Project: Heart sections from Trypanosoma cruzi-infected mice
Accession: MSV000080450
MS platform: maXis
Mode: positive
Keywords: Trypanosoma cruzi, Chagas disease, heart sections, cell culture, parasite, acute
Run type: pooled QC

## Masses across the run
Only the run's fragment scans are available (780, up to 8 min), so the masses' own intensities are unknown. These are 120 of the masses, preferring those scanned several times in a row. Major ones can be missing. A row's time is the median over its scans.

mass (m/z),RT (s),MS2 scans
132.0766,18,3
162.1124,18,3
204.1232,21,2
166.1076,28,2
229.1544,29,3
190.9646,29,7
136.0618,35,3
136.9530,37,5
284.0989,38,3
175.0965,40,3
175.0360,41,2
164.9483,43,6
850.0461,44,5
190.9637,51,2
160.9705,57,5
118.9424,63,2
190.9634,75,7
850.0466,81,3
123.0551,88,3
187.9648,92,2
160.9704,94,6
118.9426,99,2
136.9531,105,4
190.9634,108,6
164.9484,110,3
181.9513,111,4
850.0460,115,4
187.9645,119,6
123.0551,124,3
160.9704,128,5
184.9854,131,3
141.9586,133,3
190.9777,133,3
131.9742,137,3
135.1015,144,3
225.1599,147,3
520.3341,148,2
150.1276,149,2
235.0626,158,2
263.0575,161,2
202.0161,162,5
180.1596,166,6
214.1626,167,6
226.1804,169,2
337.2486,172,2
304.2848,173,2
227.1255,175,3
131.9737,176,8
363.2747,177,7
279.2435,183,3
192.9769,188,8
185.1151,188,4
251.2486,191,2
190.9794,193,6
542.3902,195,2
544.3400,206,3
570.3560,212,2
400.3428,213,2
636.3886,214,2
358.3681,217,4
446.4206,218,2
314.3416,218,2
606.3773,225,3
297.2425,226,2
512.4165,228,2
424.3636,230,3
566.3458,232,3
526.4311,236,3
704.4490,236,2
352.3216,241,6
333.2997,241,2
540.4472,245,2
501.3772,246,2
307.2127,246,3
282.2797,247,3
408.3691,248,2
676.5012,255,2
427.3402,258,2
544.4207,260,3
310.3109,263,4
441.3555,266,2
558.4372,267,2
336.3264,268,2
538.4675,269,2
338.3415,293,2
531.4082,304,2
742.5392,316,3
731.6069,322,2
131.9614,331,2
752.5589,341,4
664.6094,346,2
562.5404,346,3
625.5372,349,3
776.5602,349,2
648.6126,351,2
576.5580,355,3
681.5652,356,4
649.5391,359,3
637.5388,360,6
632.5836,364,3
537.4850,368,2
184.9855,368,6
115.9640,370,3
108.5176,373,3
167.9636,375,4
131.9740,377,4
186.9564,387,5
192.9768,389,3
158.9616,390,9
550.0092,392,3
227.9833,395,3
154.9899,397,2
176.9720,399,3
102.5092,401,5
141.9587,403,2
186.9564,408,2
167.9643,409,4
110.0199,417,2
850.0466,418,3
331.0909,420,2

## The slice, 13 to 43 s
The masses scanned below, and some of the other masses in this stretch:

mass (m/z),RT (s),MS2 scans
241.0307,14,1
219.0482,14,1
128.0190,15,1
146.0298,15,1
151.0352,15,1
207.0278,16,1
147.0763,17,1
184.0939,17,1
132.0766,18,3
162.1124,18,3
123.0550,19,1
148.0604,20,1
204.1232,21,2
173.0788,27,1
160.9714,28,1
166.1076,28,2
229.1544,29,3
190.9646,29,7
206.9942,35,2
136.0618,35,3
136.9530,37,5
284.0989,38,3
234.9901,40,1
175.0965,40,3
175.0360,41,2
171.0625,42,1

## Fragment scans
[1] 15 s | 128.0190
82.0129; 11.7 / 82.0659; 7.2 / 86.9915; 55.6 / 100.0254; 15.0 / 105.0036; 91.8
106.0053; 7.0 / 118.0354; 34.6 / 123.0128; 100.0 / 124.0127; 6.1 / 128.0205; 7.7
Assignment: Reads as magnesium adduct ion (MgC3H6NO3+). Estimated probability 0.66.

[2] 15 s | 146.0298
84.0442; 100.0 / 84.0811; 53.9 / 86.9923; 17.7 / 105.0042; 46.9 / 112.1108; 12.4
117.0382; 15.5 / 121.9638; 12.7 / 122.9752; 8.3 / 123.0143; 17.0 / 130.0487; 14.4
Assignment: No formula scored well. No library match.

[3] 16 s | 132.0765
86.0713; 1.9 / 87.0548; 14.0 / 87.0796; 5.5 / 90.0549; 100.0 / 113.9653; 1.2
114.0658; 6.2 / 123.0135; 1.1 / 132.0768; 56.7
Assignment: Likely Creatine, CN(CC(=O)O)C(=N)N (C4H9N3O2, [M+H]+). Estimated probability 0.86.
Annotated peaks: 132.0768 C4H10N3O2+ precursor | 114.0658 C4H8N3O+ (H2O lost) | 90.0549 C3H8NO2+ (CH2N2 lost) | 87.0548 C3H7N2O+ (CH3NO lost)
Ranked candidates for C4H9N3O2 [M+H]+: Creatine, CN(CC(=O)O)C(=N)N (0.86) | something else (0.14)

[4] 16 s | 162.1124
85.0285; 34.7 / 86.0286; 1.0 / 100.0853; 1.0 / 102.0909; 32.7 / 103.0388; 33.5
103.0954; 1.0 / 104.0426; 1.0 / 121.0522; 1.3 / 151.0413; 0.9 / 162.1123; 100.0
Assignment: Ion formula C7H16NO3+; adduct and structure open. Estimated probability 1.00.
Annotated peaks: 162.1123 C7H16NO3+ precursor | 103.0388 C4H7O3+ (C3H9N lost) | 102.0909 C5H12NO+ (C2H4O2 lost) | 85.0285 C4H5O2+

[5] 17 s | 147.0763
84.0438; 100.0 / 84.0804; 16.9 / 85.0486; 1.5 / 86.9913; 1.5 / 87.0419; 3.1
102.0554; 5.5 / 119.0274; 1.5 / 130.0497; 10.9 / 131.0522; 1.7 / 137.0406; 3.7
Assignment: Likely Glutamine, NC(=O)CCC(N)C(=O)O (C5H10N2O3, [M+H]+). Estimated probability 0.88.
Annotated peaks: 130.0497 C5H8NO3+ (NH3 lost) | 102.0554 C4H8NO2+ (CH3NO lost) | 84.0438 C4H6NO+ (CH5NO2 lost)
Ranked candidates for C5H10N2O3 [M+H]+: Glutamine, NC(=O)CCC(N)C(=O)O (0.88) | something else (0.12)

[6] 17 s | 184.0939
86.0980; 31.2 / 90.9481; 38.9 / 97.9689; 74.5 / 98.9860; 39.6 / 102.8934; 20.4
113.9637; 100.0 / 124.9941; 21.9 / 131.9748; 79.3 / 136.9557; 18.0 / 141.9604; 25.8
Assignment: Ion formula C7H15NNaO3+; adduct and structure open. Another ion of the same compound would help confirm this. Much of the strong signal is not assigned to this ion.

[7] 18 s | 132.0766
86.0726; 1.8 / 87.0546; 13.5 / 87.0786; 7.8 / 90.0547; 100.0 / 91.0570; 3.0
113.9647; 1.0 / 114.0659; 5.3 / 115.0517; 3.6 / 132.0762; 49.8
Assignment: Likely Creatine, CN(CC(=O)O)C(=N)N (C4H9N3O2, [M+H]+). Estimated probability 0.86. Class: Carboxylic acids and derivatives.
Annotated peaks: 132.0762 C4H10N3O2+ precursor | 114.0659 C4H8N3O+ (H2O lost) | 90.0547 C3H8NO2+ (CH2N2 lost) | 87.0546 C3H7N2O+ (CH3NO lost)
Ranked candidates for C4H9N3O2 [M+H]+: Creatine, CN(CC(=O)O)C(=N)N (0.86) | something else (0.14)

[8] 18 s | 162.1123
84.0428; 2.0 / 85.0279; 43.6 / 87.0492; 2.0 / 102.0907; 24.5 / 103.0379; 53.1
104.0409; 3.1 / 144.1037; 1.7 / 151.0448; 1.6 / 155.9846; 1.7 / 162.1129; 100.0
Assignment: Ion formula C7H16NO3+; adduct and structure open. Estimated probability 1.00.
Annotated peaks: 162.1129 C7H16NO3+ precursor | 103.0379 C4H7O3+ (C3H9N lost) | 102.0907 C5H12NO+ (C2H4O2 lost) | 85.0279 C4H5O2+

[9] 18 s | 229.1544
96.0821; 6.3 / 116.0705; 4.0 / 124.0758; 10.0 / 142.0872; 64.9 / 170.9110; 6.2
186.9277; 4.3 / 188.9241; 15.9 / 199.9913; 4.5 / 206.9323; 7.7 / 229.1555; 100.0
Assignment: [M]+ of C11H21N2O3; best candidate, uncertain: Tmap, CC(C(=O)N1CCCC1C(=O)[O-])[N+](C)(C)C. This scan alone may not settle the call. Estimated probability 0.63.
Annotated peaks: 229.1555 C11H21N2O3+ precursor | 142.0872 C7H12NO2+ (C4H9NO lost) | 124.0758 C7H10NO+ | 116.0705 C5H10NO2+ | 96.0821 C6H10N+
Ranked candidates for C11H20N2O3 [M]+: Tmap, CC(C(=O)N1CCCC1C(=O)[O-])[N+](C)(C)C (0.63) | something else (0.37)

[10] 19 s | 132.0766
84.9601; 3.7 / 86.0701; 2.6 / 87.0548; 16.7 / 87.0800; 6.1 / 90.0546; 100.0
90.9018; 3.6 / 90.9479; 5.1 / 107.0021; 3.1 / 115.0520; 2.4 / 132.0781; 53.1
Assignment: Precursor loses CH3NO to 87.0548. Candidate ion formulas, none certain: C4H10N3O2+, score 0.82. Top candidate: [M+H]+ of C4H9N3O2. Assuming C4H10N3O2+: assigned ions: 90.0546 C3H8NO2+, 87.0548 C3H7N2O+. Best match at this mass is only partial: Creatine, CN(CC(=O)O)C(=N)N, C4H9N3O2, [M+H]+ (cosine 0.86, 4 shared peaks).

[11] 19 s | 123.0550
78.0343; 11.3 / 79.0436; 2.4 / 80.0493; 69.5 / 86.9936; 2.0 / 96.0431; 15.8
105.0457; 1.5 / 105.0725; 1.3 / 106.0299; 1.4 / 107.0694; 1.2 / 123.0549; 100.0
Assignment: Likely Nicotinamide, NC(=O)c1cccnc1 (C6H6N2O, [M+H]+). Estimated probability 0.89.
Annotated peaks: 123.0549 C6H7N2O+ precursor | 96.0431 C5H6NO+ (HCN lost) | 80.0493 C5H6N+ (HNCO lost) | 78.0343 C5H4N+ (CH3NO lost)
Ranked candidates for C6H6N2O [M+H]+: Nicotinamide, NC(=O)c1cccnc1 (0.89) | something else (0.11)

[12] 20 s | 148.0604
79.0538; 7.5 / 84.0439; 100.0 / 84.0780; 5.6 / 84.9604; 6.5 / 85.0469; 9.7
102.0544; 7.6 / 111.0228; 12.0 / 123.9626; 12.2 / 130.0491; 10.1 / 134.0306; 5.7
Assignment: C5H10NO4+; most likely C5H9NO4 as [M+H]+. No structure assigned. Estimated probability 1.00.
Annotated peaks: 130.0491 C5H8NO3+ (H2O lost) | 102.0544 C4H8NO2+ (CH2O2 lost) | 84.0439 C4H6NO+ (CH2O2 + H2O lost)
Ranked candidates for C5H9NO4 [M+H]+: glutamic acid, NC(CCC(=O)O)C(=O)O (0.26) | 4-Hydroxyglutamate semialdehyde, NC(CC(O)C=O)C(=O)O (0.13) | NC(C=O)CC(O)C(=O)O (in silico) (0.03) | something else (0.58)

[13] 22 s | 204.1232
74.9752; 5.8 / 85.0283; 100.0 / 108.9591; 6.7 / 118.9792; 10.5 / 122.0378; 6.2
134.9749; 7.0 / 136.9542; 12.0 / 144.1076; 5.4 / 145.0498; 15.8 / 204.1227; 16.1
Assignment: Ion formula C9H18NO4+; adduct and structure open. Estimated probability 0.99.
Annotated peaks: 204.1227 C9H18NO4+ precursor | 145.0498 C6H9O4+ (C3H9N lost) | 85.0283 C4H5O2+

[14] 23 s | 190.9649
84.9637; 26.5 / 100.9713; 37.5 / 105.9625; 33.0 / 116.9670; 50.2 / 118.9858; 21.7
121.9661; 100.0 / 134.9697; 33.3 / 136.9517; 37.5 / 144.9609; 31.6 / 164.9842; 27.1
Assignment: Reads as inorganic or metal-containing ion. This scan alone may not settle the call. Estimated probability 0.78.

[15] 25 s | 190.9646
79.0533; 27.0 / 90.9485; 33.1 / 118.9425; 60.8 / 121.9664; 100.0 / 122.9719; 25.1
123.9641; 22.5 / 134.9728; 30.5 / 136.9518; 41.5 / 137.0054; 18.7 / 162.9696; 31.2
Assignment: Reads as inorganic or metal-containing ion. This scan alone may not settle the call. Estimated probability 0.78.

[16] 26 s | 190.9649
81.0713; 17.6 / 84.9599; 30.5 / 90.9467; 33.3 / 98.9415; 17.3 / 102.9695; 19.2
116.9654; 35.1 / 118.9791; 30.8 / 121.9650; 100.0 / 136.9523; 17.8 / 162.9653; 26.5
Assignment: Reads as inorganic or metal-containing ion. This scan alone may not settle the call. Estimated probability 0.78.

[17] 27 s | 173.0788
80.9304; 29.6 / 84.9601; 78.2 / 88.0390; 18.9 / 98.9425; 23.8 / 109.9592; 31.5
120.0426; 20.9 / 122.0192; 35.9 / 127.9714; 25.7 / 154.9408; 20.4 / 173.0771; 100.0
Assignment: Reads as inorganic or metal-containing ion. This scan alone may not settle the call. Estimated probability 0.61.

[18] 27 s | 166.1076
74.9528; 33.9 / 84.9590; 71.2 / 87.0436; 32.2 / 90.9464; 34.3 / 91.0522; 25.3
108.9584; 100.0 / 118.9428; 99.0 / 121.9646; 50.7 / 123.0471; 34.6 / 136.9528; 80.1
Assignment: Ion formula probably C6H16NO4+. This spectrum alone may not be enough to confirm it. Much of the strong signal is not assigned to this ion.

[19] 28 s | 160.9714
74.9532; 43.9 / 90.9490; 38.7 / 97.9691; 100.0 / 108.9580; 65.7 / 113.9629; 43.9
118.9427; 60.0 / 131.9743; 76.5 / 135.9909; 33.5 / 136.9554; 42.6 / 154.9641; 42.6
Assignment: Reads as inorganic or metal-containing ion. Estimated probability 0.80.

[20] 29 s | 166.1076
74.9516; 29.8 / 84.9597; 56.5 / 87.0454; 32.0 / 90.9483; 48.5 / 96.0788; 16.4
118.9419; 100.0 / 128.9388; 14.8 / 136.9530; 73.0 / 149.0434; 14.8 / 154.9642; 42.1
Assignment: Ion formula probably C6H16NO4+. This spectrum alone may not be enough to confirm it. Much of the strong signal is not assigned to this ion.

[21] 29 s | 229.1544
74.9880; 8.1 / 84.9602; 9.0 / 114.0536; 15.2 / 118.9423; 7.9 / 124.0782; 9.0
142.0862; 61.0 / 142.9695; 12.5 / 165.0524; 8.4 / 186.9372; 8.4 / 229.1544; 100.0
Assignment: Ion formula C11H21N2O3+; adduct and structure open. This scan alone may not settle the call.

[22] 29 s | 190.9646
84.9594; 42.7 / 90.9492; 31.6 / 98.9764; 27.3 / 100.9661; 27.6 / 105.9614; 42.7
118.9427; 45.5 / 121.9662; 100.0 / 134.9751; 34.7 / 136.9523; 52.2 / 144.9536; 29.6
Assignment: Reads as inorganic or metal-containing ion. This scan alone may not settle the call. Estimated probability 0.78.

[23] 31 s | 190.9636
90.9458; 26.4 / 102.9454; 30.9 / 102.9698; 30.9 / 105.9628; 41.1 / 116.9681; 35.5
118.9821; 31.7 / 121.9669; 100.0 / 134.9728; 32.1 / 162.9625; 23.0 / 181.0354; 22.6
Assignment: Reads as inorganic or metal-containing ion. This scan alone may not settle the call. Estimated probability 0.77.

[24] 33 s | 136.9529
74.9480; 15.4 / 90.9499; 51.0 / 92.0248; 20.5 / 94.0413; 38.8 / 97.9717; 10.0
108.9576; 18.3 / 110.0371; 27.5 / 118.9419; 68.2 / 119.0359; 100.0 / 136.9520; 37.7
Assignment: Reads as inorganic or metal-containing ion. This scan alone may not settle the call. Estimated probability 0.78.

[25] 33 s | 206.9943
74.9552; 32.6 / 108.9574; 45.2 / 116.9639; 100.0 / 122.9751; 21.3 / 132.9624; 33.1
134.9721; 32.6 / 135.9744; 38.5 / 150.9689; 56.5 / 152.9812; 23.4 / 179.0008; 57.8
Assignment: Candidate ion formulas, none certain: C6H7O6S+, score 0.14. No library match.

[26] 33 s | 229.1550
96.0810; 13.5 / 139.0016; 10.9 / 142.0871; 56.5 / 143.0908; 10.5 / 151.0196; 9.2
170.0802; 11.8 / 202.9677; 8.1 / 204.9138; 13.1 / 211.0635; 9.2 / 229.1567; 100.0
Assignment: Ion formula probably C11H21N2O3+.

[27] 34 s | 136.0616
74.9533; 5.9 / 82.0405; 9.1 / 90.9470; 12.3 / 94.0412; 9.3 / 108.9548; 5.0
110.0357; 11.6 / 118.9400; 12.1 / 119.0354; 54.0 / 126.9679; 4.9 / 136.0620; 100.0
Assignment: Ion formula C5H6N5+; adduct and structure open. Estimated probability 1.00. Class: Imidazopyrimidines.
Annotated peaks: 136.0620 C5H6N5+ precursor | 119.0354 C5H3N4+ (NH3 lost) | 94.0412 C4H4N3+ (CH2N2 lost) | 82.0405 C3H4N3+ (C2H2N2 lost)

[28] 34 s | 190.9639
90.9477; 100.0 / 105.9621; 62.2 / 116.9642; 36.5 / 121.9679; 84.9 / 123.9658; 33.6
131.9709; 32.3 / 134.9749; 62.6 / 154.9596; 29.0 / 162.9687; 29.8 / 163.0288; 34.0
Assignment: Reads as inorganic or metal-containing ion. This scan alone may not settle the call. Estimated probability 0.78.

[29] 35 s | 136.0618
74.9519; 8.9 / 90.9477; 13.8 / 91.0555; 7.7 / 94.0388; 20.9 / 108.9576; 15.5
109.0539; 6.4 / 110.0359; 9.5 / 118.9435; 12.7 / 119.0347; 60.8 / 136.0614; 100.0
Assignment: Ion formula C5H6N5+; adduct and structure open. Estimated probability 0.99.
Annotated peaks: 136.0614 C5H6N5+ precursor | 119.0347 C5H3N4+ (NH3 lost) | 94.0388 C4H4N3+ (CH2N2 lost)

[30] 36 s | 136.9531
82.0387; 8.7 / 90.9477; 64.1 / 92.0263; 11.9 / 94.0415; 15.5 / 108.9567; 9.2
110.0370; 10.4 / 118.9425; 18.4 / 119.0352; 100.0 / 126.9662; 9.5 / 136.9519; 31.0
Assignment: Reads as inorganic or metal-containing ion. This scan alone may not settle the call. Estimated probability 0.78.

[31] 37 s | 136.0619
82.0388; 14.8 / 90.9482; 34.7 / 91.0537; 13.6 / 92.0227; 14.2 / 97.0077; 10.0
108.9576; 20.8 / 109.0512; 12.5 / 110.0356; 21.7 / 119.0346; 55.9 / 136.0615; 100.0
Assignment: Ion formula C5H6N5+; adduct and structure open.

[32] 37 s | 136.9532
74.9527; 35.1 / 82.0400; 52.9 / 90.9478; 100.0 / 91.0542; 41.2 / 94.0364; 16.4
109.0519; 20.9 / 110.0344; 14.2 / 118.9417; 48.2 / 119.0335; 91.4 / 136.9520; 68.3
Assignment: Precursor loses H2O to 118.9417, CH2O2 to 90.9478. No formula scored well. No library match.

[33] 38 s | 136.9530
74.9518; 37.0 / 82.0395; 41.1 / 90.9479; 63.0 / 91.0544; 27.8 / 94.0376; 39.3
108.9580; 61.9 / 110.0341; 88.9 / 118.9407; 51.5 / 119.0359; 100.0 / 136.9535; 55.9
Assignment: Reads as inorganic or metal-containing ion. This scan alone may not settle the call. Estimated probability 0.78.

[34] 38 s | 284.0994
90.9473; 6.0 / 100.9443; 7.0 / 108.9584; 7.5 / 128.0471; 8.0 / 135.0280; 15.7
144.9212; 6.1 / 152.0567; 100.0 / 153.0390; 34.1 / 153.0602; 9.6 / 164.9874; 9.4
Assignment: C10H14N5O5+; most likely C10H13N5O5 as [M+H]+. No structure assigned. Estimated probability 0.90. Class: Purine nucleosides.
Annotated peaks: 153.0390 C5H5N4O2+ | 152.0567 C5H6N5O+ | 135.0280 C4H7O5+
Ranked candidates for C10H13N5O5 [M+H]+: Guanosine, Nc1nc2c(ncn2C2OC(CO)C(O)C2O)c(=O)[nH]1 (0.26) | 7-beta-Ribofuranosylguanine, Nc1nc2ncn(C3OC(CO)C(O)C3O)c2c(=O)[nH]1 (0.03) | something else (0.71)

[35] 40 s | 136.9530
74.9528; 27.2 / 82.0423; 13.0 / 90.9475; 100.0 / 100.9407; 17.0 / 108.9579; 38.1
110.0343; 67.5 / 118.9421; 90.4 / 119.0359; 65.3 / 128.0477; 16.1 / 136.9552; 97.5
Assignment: Reads as inorganic or metal-containing ion. Estimated probability 0.80.

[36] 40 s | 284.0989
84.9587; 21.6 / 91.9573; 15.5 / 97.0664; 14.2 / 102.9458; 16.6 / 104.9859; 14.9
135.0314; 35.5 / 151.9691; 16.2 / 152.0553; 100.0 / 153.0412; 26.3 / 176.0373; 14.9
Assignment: Ion formula probably C10H14N5O5+. Much of the strong signal is not assigned to this ion.

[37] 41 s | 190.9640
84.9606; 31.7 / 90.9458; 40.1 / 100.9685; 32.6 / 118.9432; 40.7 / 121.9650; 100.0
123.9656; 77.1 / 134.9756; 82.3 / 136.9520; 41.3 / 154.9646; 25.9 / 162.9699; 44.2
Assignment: Reads as inorganic or metal-containing ion. This scan alone may not settle the call. Estimated probability 0.78.

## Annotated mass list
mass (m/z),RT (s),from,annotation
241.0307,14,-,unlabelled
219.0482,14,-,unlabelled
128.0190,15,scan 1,probably a magnesium adduct ion
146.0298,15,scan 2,unlabelled
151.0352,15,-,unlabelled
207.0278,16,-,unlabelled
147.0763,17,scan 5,"likely Glutamine, C5H10N2O3 [M+H]+"
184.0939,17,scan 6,probably C7H15NNaO3+ (the spectrum may be mixed)
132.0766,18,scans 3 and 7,"likely Creatine, C4H9N3O2 [M+H]+"
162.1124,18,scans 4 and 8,C7H16NO3+
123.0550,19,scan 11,"likely Nicotinamide, C6H6N2O [M+H]+"
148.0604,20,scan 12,probably C5H9NO4 [M+H]+
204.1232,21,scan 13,C9H18NO4+
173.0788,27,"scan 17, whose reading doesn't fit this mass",unlabelled
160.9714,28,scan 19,probably an inorganic or metal-containing ion
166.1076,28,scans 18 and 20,tentatively C6H16NO4+ (the spectrum may be mixed)
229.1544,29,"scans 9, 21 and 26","tentatively Tmap, C11H21N2O3 [M]+"
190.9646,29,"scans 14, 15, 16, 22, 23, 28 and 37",probably an inorganic or metal-containing ion
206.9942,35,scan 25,unlabelled
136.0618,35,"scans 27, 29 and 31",C5H6N5+
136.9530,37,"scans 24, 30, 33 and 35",probably an inorganic or metal-containing ion
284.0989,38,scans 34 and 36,probably C10H13N5O5 [M+H]+
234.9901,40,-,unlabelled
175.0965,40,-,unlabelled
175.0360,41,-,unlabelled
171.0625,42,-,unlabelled